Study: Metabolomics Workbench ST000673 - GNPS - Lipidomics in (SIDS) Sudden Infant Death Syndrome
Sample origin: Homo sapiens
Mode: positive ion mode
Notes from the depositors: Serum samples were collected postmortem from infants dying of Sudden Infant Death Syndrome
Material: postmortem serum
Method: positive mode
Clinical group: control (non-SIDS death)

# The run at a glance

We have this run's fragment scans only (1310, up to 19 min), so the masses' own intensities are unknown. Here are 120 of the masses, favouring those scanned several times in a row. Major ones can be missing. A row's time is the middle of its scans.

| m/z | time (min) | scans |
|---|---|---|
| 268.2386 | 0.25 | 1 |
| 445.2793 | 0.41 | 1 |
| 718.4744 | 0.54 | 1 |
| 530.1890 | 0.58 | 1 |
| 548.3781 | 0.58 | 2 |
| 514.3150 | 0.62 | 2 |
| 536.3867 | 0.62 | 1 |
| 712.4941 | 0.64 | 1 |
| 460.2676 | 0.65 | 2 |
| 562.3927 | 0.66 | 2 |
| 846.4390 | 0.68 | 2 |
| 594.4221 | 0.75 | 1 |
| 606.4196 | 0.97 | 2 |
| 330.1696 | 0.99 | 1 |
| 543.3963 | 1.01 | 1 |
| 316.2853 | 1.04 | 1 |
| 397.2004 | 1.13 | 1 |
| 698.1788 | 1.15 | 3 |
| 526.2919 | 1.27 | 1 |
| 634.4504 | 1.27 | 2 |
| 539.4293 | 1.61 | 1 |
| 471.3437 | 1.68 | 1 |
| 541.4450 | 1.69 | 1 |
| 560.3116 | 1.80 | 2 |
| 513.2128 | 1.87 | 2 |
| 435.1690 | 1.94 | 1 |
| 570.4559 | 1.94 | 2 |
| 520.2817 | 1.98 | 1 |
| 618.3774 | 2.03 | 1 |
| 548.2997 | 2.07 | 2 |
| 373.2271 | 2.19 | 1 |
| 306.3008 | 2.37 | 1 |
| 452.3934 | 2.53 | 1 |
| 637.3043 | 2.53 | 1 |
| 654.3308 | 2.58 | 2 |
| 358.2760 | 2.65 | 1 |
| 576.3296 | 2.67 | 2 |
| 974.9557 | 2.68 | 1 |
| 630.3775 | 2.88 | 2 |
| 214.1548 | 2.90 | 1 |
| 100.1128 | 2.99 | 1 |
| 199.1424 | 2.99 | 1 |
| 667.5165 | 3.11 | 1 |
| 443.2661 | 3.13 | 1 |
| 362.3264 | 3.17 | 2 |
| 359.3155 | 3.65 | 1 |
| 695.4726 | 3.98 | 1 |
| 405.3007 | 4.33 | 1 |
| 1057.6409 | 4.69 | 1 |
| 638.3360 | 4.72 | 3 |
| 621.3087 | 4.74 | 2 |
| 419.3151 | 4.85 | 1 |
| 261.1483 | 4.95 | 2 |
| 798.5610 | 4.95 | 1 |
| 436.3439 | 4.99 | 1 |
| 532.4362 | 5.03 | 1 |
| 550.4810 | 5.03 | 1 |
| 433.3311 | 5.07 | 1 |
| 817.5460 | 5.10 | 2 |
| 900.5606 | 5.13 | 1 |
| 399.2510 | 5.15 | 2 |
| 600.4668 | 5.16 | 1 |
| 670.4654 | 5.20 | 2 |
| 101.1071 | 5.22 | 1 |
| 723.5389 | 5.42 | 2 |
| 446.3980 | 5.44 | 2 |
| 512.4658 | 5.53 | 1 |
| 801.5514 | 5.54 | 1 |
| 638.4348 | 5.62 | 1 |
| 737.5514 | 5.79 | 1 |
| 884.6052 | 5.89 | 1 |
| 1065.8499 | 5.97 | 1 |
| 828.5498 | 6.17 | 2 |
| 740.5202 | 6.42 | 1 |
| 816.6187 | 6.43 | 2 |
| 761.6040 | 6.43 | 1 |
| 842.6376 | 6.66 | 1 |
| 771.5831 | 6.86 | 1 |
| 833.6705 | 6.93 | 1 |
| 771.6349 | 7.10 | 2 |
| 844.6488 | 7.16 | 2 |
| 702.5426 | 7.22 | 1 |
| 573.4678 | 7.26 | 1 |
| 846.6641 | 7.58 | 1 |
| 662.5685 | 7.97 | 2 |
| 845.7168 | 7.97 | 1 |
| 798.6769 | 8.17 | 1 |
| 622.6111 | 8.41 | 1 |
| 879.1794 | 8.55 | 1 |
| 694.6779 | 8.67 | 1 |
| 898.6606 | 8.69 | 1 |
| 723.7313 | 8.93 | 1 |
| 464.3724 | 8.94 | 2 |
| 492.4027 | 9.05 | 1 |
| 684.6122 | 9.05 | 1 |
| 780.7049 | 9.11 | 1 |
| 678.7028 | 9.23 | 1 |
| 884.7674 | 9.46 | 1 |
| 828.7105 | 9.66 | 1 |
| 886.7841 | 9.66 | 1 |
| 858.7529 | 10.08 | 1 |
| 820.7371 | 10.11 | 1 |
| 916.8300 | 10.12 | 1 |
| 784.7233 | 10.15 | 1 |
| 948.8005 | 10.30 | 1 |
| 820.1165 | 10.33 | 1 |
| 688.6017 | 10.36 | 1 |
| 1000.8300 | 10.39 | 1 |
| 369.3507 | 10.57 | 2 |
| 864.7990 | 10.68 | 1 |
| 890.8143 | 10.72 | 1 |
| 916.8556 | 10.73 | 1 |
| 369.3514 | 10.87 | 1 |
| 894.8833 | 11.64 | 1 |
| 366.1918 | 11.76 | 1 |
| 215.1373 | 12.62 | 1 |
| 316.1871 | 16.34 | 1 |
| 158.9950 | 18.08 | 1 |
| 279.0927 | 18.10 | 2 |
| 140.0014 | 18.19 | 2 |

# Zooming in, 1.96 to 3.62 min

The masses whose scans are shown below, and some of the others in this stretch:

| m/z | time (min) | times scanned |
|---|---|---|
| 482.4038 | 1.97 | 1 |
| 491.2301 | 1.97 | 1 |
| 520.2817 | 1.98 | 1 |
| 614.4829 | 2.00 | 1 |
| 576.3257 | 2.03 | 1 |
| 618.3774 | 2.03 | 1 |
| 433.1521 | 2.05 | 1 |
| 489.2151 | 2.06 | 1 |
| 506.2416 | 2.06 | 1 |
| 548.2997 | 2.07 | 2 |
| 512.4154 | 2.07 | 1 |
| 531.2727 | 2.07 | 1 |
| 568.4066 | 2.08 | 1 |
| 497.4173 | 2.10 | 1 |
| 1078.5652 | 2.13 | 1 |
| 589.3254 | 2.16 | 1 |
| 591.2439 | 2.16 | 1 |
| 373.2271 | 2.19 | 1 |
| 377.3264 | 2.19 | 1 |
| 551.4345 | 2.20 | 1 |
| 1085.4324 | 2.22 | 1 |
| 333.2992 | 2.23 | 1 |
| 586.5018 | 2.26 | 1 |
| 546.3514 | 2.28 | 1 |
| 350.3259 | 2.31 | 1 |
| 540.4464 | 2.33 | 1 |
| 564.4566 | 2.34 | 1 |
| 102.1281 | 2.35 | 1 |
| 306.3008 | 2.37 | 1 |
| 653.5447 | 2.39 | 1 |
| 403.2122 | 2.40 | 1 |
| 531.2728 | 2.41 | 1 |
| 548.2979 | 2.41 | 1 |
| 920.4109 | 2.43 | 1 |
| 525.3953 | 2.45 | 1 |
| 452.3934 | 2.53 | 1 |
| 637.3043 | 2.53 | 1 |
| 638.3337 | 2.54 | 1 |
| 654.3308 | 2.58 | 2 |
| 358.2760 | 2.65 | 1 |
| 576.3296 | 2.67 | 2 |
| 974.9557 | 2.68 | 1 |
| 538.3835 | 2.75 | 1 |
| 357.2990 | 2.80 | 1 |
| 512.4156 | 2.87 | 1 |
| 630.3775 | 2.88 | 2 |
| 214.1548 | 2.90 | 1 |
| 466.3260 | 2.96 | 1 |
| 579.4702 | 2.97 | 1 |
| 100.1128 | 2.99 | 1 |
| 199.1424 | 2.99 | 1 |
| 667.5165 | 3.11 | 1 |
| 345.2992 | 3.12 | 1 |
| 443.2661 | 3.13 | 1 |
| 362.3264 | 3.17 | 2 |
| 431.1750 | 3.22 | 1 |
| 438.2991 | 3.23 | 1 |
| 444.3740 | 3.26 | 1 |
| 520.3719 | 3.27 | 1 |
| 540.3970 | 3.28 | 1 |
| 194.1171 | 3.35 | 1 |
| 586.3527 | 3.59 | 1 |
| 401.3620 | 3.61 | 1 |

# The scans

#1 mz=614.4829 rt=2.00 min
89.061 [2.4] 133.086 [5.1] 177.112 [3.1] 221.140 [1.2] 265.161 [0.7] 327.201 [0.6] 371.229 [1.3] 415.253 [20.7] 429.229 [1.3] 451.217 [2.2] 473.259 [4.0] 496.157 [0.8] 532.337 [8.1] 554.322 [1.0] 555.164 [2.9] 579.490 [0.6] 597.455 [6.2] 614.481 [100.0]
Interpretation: Ion C31H68NO10+, likely [M+NH4]+ of C31H64O10; structure open.
Peak assignments:
- 133.086 C6H13O3+
- 177.112 C8H17O4+
- 371.229 C16H35O9+
- 415.253 C18H39O10+
- 597.455 C31H65O10+ (NH3 lost)
- 614.481 C31H68NO10+ (precursor)
Chance of each structure for C31H64O10 [M+NH4]+:
- 0.17 CCCCCCCCCCCCCOCCOCCOCCOCCOCCOCCOCCOCCOCCO
- 0.07 CC(C)CCCCCCCCCCOCCOCCOCCOCCOCCOCCOCCOCCOCCO
- 0.06 CCCCCCCCCCCC(C)OCCOCCOCCOCCOCCOCCOCCOCCOCCO (in silico)
- 0.70 other

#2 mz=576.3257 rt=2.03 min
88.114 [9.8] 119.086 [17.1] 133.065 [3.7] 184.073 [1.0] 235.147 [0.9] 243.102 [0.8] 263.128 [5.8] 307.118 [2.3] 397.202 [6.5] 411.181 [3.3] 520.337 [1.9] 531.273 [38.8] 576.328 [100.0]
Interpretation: Small ions: 119.086 C9H11+. Candidate ion formulas, none certain: C26H52NNaO9P+ 0.23; C28H51NO9P+ 0.08. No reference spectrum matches.

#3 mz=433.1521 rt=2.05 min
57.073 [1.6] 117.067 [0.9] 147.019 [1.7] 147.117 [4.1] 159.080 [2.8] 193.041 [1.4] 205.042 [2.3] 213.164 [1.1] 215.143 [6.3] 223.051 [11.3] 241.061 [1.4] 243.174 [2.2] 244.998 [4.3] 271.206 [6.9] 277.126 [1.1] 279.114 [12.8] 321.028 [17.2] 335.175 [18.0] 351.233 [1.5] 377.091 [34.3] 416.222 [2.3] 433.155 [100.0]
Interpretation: Losses from the precursor: C4H8 to 377.091, H3PO4 to 335.175. Small ions: 147.117 C11H15+. Candidate ion formulas, none certain: C24H27NaO4P+ 0.08. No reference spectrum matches.

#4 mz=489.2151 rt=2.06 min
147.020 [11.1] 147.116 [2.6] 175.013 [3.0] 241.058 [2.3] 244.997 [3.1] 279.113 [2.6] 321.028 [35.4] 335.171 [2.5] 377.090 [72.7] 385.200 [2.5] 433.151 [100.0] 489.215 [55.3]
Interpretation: Tentative composition C23H39O7P2+. Another ion of the same compound would help confirm this.
Peak assignments:
- 147.020 C5H8O3P+
- 321.028 C11H15O7P2+
- 377.090 C15H23O7P2+
- 433.151 C19H31O7P2+ (C4H8 lost)
- 489.215 C23H39O7P2+ (precursor)

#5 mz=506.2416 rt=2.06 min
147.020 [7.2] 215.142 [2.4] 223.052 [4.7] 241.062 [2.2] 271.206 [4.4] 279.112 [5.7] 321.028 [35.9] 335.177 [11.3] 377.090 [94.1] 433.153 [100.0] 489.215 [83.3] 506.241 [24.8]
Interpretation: Ion C23H42NO7P2+, likely [M+NH4]+ of C23H38O7P2; structure open.
Peak assignments:
- 147.020 C5H8O3P+
- 223.052 C11H12O3P+
- 271.206 C19H27O+
- 279.112 C8H25O6P2+
- 321.028 C11H15O7P2+
- 377.090 C15H23O7P2+
- 433.153 C19H31O7P2+ (C4H11N lost)
- 489.215 C23H39O7P2+ (NH3 lost)
- 506.241 C23H42NO7P2+ (precursor)
Chance of each structure for C23H38O7P2 [M+NH4]+:
- 0.18 CC(C)(C)c1cc(C(C)(C)C)c(OP2OCC3(CO2)COP(=O)(O)OC3)c(C(C)(C)C)c1 (in silico)
- 0.82 other

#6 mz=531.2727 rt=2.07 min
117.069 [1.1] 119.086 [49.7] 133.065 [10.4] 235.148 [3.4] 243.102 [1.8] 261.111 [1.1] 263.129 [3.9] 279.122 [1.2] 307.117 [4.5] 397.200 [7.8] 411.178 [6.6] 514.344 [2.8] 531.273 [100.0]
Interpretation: Tentative composition C33H39O6+. Another ion of the same compound would help confirm this.
Peak assignments:
- 119.086 C9H11+
- 133.065 C9H9O+
- 235.148 C18H19+
- 263.129 C15H19O4+
- 307.117 C16H19O6+
- 397.200 C24H29O5+
- 411.178 C24H27O6+
- 531.273 C33H39O6+ (precursor)

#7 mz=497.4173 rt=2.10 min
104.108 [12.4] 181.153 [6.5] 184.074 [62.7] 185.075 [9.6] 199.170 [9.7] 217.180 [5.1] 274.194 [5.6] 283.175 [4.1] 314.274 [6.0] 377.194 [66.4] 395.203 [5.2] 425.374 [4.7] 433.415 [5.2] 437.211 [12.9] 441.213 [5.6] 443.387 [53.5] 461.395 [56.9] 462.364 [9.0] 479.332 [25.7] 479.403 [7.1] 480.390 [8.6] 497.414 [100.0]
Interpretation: Losses from the precursor: NH3 to 480.390, 3 H2O to 443.387. Small ions: 104.108 C5H14NO+. Often a marker: 104.108 (choline); isomers are possible. No formula scored well. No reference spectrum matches.

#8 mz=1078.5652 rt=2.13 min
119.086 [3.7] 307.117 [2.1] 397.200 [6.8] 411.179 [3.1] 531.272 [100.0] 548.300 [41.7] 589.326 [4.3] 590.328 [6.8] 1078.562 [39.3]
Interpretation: Tentative composition C66H80NO12+. Another ion of the same compound would help confirm this. Much of the strong signal is not assigned to this ion.

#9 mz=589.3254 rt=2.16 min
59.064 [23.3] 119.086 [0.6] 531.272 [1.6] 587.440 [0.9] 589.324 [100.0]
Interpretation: Tentative composition C35H45N2O6+. Another ion of the same compound would help confirm this.

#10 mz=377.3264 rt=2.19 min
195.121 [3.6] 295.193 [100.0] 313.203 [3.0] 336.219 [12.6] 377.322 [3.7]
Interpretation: Tentative composition C21H45O5+. Another ion of the same compound would help confirm this.

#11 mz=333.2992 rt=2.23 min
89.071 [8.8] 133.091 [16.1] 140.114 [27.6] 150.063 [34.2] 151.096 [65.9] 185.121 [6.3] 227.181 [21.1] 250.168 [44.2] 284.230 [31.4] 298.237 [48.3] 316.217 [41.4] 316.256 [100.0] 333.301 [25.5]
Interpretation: Tentative composition C19H41O4+. A better scan would help confirm this.

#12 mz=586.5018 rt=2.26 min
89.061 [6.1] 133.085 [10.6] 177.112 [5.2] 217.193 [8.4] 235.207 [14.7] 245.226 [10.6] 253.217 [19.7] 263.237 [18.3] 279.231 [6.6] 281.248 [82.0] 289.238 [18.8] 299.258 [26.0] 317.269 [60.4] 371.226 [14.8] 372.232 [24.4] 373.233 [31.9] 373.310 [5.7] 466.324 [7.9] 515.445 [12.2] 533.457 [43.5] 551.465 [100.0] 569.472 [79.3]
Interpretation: Ion C34H68NO6+, likely [M+NH4]+ of C34H64O6; structure open. A better scan would help confirm this.
Peak assignments:
- 235.207 C16H27O+
- 245.226 C18H29+
- 253.217 C16H29O2+
- 263.237 C18H31O+
- 279.231 C18H31O2+
- 281.248 C18H33O2+
- 289.238 C16H33O4+
- 299.258 C18H35O3+
- 317.269 C18H37O4+
- 515.445 C34H59O3+
- 533.457 C34H61O4+ (2 H2O + NH3 lost)
- 551.465 C34H63O5+ (H2O + NH3 lost)

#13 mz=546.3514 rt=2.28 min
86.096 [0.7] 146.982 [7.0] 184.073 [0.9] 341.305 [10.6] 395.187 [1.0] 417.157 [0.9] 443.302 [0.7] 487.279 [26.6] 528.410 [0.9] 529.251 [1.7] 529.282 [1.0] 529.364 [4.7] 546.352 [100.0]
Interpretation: Probably LPC 18:0, C26H54NO7P, as [M+Na]+.
Peak assignments:
- 146.982 C2H5NaO4P+
- 341.305 C21H41O3+
- 487.279 C23H45NaO7P+ (C3H9N lost)
- 546.352 C26H54NNaO7P+ (precursor)

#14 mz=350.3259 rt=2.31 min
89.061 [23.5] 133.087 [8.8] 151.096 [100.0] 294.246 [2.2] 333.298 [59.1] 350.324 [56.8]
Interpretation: Tentatively 2-[2-(2-tridecoxyethoxy)ethoxy]ethanol, CCCCCCCCCCCCCOCCOCCOCCO or a related isomer (C19H40O4, [M+NH4]+). Likely class: Organooxygen compounds.
Peak assignments:
- 151.096 C6H15O4+
- 333.298 C19H41O4+ (NH3 lost)
- 350.324 C19H44NO4+ (precursor)

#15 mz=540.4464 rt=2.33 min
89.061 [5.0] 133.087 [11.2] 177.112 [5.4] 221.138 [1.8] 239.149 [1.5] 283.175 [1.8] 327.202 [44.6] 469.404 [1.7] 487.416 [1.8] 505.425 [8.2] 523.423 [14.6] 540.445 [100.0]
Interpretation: Ion C28H62NO8+, likely [M+NH4]+ of C28H58O8; structure open.
Peak assignments:
- 283.175 C12H27O7+
- 327.202 C14H31O8+
- 523.423 C28H59O8+ (NH3 lost)
- 540.445 C28H62NO8+ (precursor)
Chance of each structure for C28H58O8 [M+NH4]+:
- 0.26 CCCCCCCCCCCCCCOCCOCCOCCOCCOCCOCCOCCO
- 0.06 CCCCCCCCCCCCC(C)OCCOCCOCCOCCOCCOCCOCCO (in silico)
- 0.68 other

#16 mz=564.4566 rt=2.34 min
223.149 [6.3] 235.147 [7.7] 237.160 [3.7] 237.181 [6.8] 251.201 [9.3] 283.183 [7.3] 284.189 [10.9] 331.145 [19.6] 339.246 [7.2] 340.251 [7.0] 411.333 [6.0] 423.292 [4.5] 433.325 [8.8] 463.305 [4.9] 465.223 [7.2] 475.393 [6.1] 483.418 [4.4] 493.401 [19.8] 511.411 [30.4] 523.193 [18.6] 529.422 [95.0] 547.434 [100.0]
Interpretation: Losses from the precursor: NH3 to 547.434, H2O + NH3 to 529.422. Candidate ion formulas, none certain: C29H62N3O7+ 0.11. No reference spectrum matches.

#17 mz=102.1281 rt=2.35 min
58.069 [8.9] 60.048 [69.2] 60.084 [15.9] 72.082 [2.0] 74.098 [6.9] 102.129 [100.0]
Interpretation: Tentative composition C6H16N+.

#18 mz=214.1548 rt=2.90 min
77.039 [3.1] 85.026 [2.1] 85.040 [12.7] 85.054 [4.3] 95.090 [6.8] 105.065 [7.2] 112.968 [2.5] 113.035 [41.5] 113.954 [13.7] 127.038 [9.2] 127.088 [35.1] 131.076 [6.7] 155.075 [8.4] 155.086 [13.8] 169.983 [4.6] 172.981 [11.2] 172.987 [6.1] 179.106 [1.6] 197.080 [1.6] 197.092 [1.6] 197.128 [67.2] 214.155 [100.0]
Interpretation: Tentative composition C10H20N3O2+. Another ion of the same compound would help confirm this.
Peak assignments:
- 77.039 C6H5+
- 85.040 C3H5N2O+
- 105.065 C3H9N2O2+
- 113.035 C4H5N2O2+
- 197.128 C10H17N2O2+ (NH3 lost)
- 214.155 C10H20N3O2+ (precursor)

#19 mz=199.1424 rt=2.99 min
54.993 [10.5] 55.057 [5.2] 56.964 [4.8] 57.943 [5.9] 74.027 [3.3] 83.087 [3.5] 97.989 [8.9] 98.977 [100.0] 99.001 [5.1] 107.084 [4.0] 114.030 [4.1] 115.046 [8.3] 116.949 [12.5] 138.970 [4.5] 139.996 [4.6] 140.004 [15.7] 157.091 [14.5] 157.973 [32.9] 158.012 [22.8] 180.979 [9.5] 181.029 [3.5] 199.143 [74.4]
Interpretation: Tentative composition C10H19N2O2+. This spectrum alone may not be enough to confirm it. Much of the strong signal is not assigned to this ion.

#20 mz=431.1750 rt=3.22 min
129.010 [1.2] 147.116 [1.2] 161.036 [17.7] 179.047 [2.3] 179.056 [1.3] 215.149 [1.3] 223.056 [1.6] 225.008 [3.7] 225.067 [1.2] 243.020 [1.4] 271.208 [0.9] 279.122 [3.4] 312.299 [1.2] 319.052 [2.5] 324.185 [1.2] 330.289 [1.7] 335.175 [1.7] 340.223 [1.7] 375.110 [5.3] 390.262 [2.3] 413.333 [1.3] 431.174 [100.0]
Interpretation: Tentative composition C20H33O6P2+.
Peak assignments:
- 161.036 C6H10O3P+
- 225.008 C6H11O5P2+
- 225.067 C11H14O3P+
- 431.174 C20H33O6P2+ (precursor)
Chance of each structure for C20H32O6P2 [M+H]+:
- 0.17 COP1OCC2(CO1)COP(Oc1ccc(C(C)(C)C)cc1C(C)(C)C)OC2 (in silico)
- 0.83 other

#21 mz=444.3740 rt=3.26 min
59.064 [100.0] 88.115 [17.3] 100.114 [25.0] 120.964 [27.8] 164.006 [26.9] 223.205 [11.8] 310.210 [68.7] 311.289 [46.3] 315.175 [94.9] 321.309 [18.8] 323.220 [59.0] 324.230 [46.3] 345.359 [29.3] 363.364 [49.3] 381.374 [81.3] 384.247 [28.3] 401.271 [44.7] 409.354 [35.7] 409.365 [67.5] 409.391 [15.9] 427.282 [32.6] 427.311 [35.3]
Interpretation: No formula scored well. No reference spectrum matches.

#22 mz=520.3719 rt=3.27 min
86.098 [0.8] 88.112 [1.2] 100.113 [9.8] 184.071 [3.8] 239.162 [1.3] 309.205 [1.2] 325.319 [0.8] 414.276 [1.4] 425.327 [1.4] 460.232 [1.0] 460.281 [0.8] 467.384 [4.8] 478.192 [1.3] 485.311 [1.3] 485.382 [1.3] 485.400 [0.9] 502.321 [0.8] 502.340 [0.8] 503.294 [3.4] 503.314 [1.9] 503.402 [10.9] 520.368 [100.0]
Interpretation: Small ions: 100.113 C6H14N+, 88.112 C5H14N+. No formula scored well. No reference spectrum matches.

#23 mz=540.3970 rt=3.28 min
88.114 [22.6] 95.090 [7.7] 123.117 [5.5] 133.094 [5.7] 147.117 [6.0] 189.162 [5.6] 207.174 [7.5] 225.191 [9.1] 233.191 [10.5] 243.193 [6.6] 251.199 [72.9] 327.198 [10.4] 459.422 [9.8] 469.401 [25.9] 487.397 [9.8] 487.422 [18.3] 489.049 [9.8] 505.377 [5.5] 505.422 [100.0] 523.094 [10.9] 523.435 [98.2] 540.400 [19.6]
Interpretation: Small ions: 147.117 C11H15+, 123.117 C9H15+. No formula scored well. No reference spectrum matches.

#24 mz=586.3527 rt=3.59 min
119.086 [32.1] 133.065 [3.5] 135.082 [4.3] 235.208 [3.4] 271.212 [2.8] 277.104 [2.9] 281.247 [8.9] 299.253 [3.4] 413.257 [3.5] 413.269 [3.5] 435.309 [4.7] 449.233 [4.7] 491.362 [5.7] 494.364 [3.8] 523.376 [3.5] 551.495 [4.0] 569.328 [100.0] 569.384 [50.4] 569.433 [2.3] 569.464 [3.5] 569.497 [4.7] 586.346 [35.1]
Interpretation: Losses from the precursor: NH3 to 569.328. Small ions: 119.086 C9H11+. No formula scored well. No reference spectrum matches.

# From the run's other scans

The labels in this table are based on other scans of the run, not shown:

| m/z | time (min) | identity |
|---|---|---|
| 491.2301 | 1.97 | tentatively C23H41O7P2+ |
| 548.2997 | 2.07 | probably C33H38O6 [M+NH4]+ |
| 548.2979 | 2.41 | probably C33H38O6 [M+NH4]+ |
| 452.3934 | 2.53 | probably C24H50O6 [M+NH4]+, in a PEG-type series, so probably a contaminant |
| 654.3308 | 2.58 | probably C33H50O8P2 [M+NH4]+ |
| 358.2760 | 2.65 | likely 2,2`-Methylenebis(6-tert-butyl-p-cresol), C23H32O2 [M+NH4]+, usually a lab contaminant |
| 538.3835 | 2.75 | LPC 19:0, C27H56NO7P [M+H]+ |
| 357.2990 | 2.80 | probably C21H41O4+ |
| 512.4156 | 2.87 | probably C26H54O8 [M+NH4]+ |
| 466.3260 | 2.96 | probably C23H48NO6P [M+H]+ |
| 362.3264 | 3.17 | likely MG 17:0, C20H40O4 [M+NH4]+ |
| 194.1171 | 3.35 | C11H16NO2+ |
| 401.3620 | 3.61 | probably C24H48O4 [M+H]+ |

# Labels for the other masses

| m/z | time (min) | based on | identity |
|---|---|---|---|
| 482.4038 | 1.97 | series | likely a PEG-type polymer or detergent, one of a series with steps of C2H4O |
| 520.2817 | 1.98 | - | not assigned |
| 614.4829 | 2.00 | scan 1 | probably C31H64O10 [M+NH4]+, in a PEG-type series, so probably a contaminant |
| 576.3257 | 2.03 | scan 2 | not assigned |
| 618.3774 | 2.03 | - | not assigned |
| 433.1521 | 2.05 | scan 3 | not assigned |
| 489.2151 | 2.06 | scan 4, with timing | probably [M+H]+ of the molecule that gives 506.2416 (C23H38O7P2) |
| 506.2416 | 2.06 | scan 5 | probably C23H38O7P2 [M+NH4]+ |
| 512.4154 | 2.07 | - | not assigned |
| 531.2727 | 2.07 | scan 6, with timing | probably [M+H]+ of the molecule that gives 548.2997 (C33H38O6) |
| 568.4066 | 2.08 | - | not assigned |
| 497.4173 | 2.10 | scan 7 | not assigned |
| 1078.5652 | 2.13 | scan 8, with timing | probably [2M+NH4]+ of the molecule that gives 548.2997 (C33H38O6) |
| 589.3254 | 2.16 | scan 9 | tentatively C35H45N2O6+ |
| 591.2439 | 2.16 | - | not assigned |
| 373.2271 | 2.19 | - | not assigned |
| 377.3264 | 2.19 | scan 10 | tentatively C21H45O5+ |
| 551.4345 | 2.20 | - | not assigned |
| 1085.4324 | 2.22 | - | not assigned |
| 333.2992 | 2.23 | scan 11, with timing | probably [M+H]+ of the molecule that gives 350.3259 (tentatively 2-[2-(2-tridecoxyethoxy)ethoxy]ethanol or an isomer), usually a lab contaminant |
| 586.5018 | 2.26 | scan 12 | probably C34H64O6 [M+NH4]+ |
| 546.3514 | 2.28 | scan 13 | likely LPC 18:0, C26H54NO7P [M+Na]+ |
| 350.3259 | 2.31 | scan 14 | tentatively 2-[2-(2-tridecoxyethoxy)ethoxy]ethanol or an isomer, C19H40O4 [M+NH4]+, usually a lab contaminant |
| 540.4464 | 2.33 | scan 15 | probably C28H58O8 [M+NH4]+, in a PEG-type series, so probably a contaminant |
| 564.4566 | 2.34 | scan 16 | not assigned |
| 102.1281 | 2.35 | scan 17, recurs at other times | tentatively C6H16N+ (perhaps background, or a peak's tail) |
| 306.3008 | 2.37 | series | likely a PEG-type polymer or detergent, one of a series with steps of C2H4O |
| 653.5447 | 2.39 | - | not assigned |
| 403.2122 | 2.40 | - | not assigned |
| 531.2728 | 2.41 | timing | probably [M+H]+ of the molecule that gives 548.2979 (C33H38O6) |
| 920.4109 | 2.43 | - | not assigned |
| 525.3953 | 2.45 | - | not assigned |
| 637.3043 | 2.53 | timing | probably [M+H]+ of the molecule that gives 654.3308 (C33H50O8P2) |
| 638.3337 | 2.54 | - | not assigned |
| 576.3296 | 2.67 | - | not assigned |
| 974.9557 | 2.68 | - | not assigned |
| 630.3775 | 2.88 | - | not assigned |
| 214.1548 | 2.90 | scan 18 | tentatively C10H20N3O2+ |
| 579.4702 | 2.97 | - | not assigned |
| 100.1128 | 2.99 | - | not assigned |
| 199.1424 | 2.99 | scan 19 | tentatively C10H19N2O2+ (the spectrum may be mixed) |
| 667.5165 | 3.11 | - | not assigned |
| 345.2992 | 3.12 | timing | probably [M+H]+ of the molecule that gives 362.3264 (likely MG 17:0) |
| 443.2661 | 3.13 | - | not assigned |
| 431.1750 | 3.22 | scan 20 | tentatively C20H33O6P2+ |
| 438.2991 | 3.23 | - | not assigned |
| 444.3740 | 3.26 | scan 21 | not assigned |
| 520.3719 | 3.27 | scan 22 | not assigned |
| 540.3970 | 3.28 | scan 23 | not assigned |
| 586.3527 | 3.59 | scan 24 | not assigned |

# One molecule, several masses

- At 2.06 min, 2 masses probably come from one molecule, C23H38O7P2: 506.2416 [M+NH4]+ and 489.2151 [M+H]+.
- At 2.07 min, 3 masses probably come from one molecule, C33H38O6: 548.2997 [M+NH4]+, 531.2727 [M+H]+ and 1078.5652 [2M+NH4]+.
- At 2.31 min, 2 masses probably come from one molecule, tentatively 2-[2-(2-tridecoxyethoxy)ethoxy]ethanol or an isomer (C19H40O4), usually a lab contaminant: 350.3259 [M+NH4]+ and 333.2992 [M+H]+.
- At 2.41 min, 2 masses probably come from one molecule, C33H38O6: 548.2979 [M+NH4]+ and 531.2728 [M+H]+.
- At 2.58 min, 2 masses probably come from one molecule, C33H50O8P2: 654.3308 [M+NH4]+ and 637.3043 [M+H]+.
- At 3.17 min, 2 masses probably come from one molecule, likely MG 17:0 (C20H40O4): 362.3264 [M+NH4]+ and 345.2992 [M+H]+.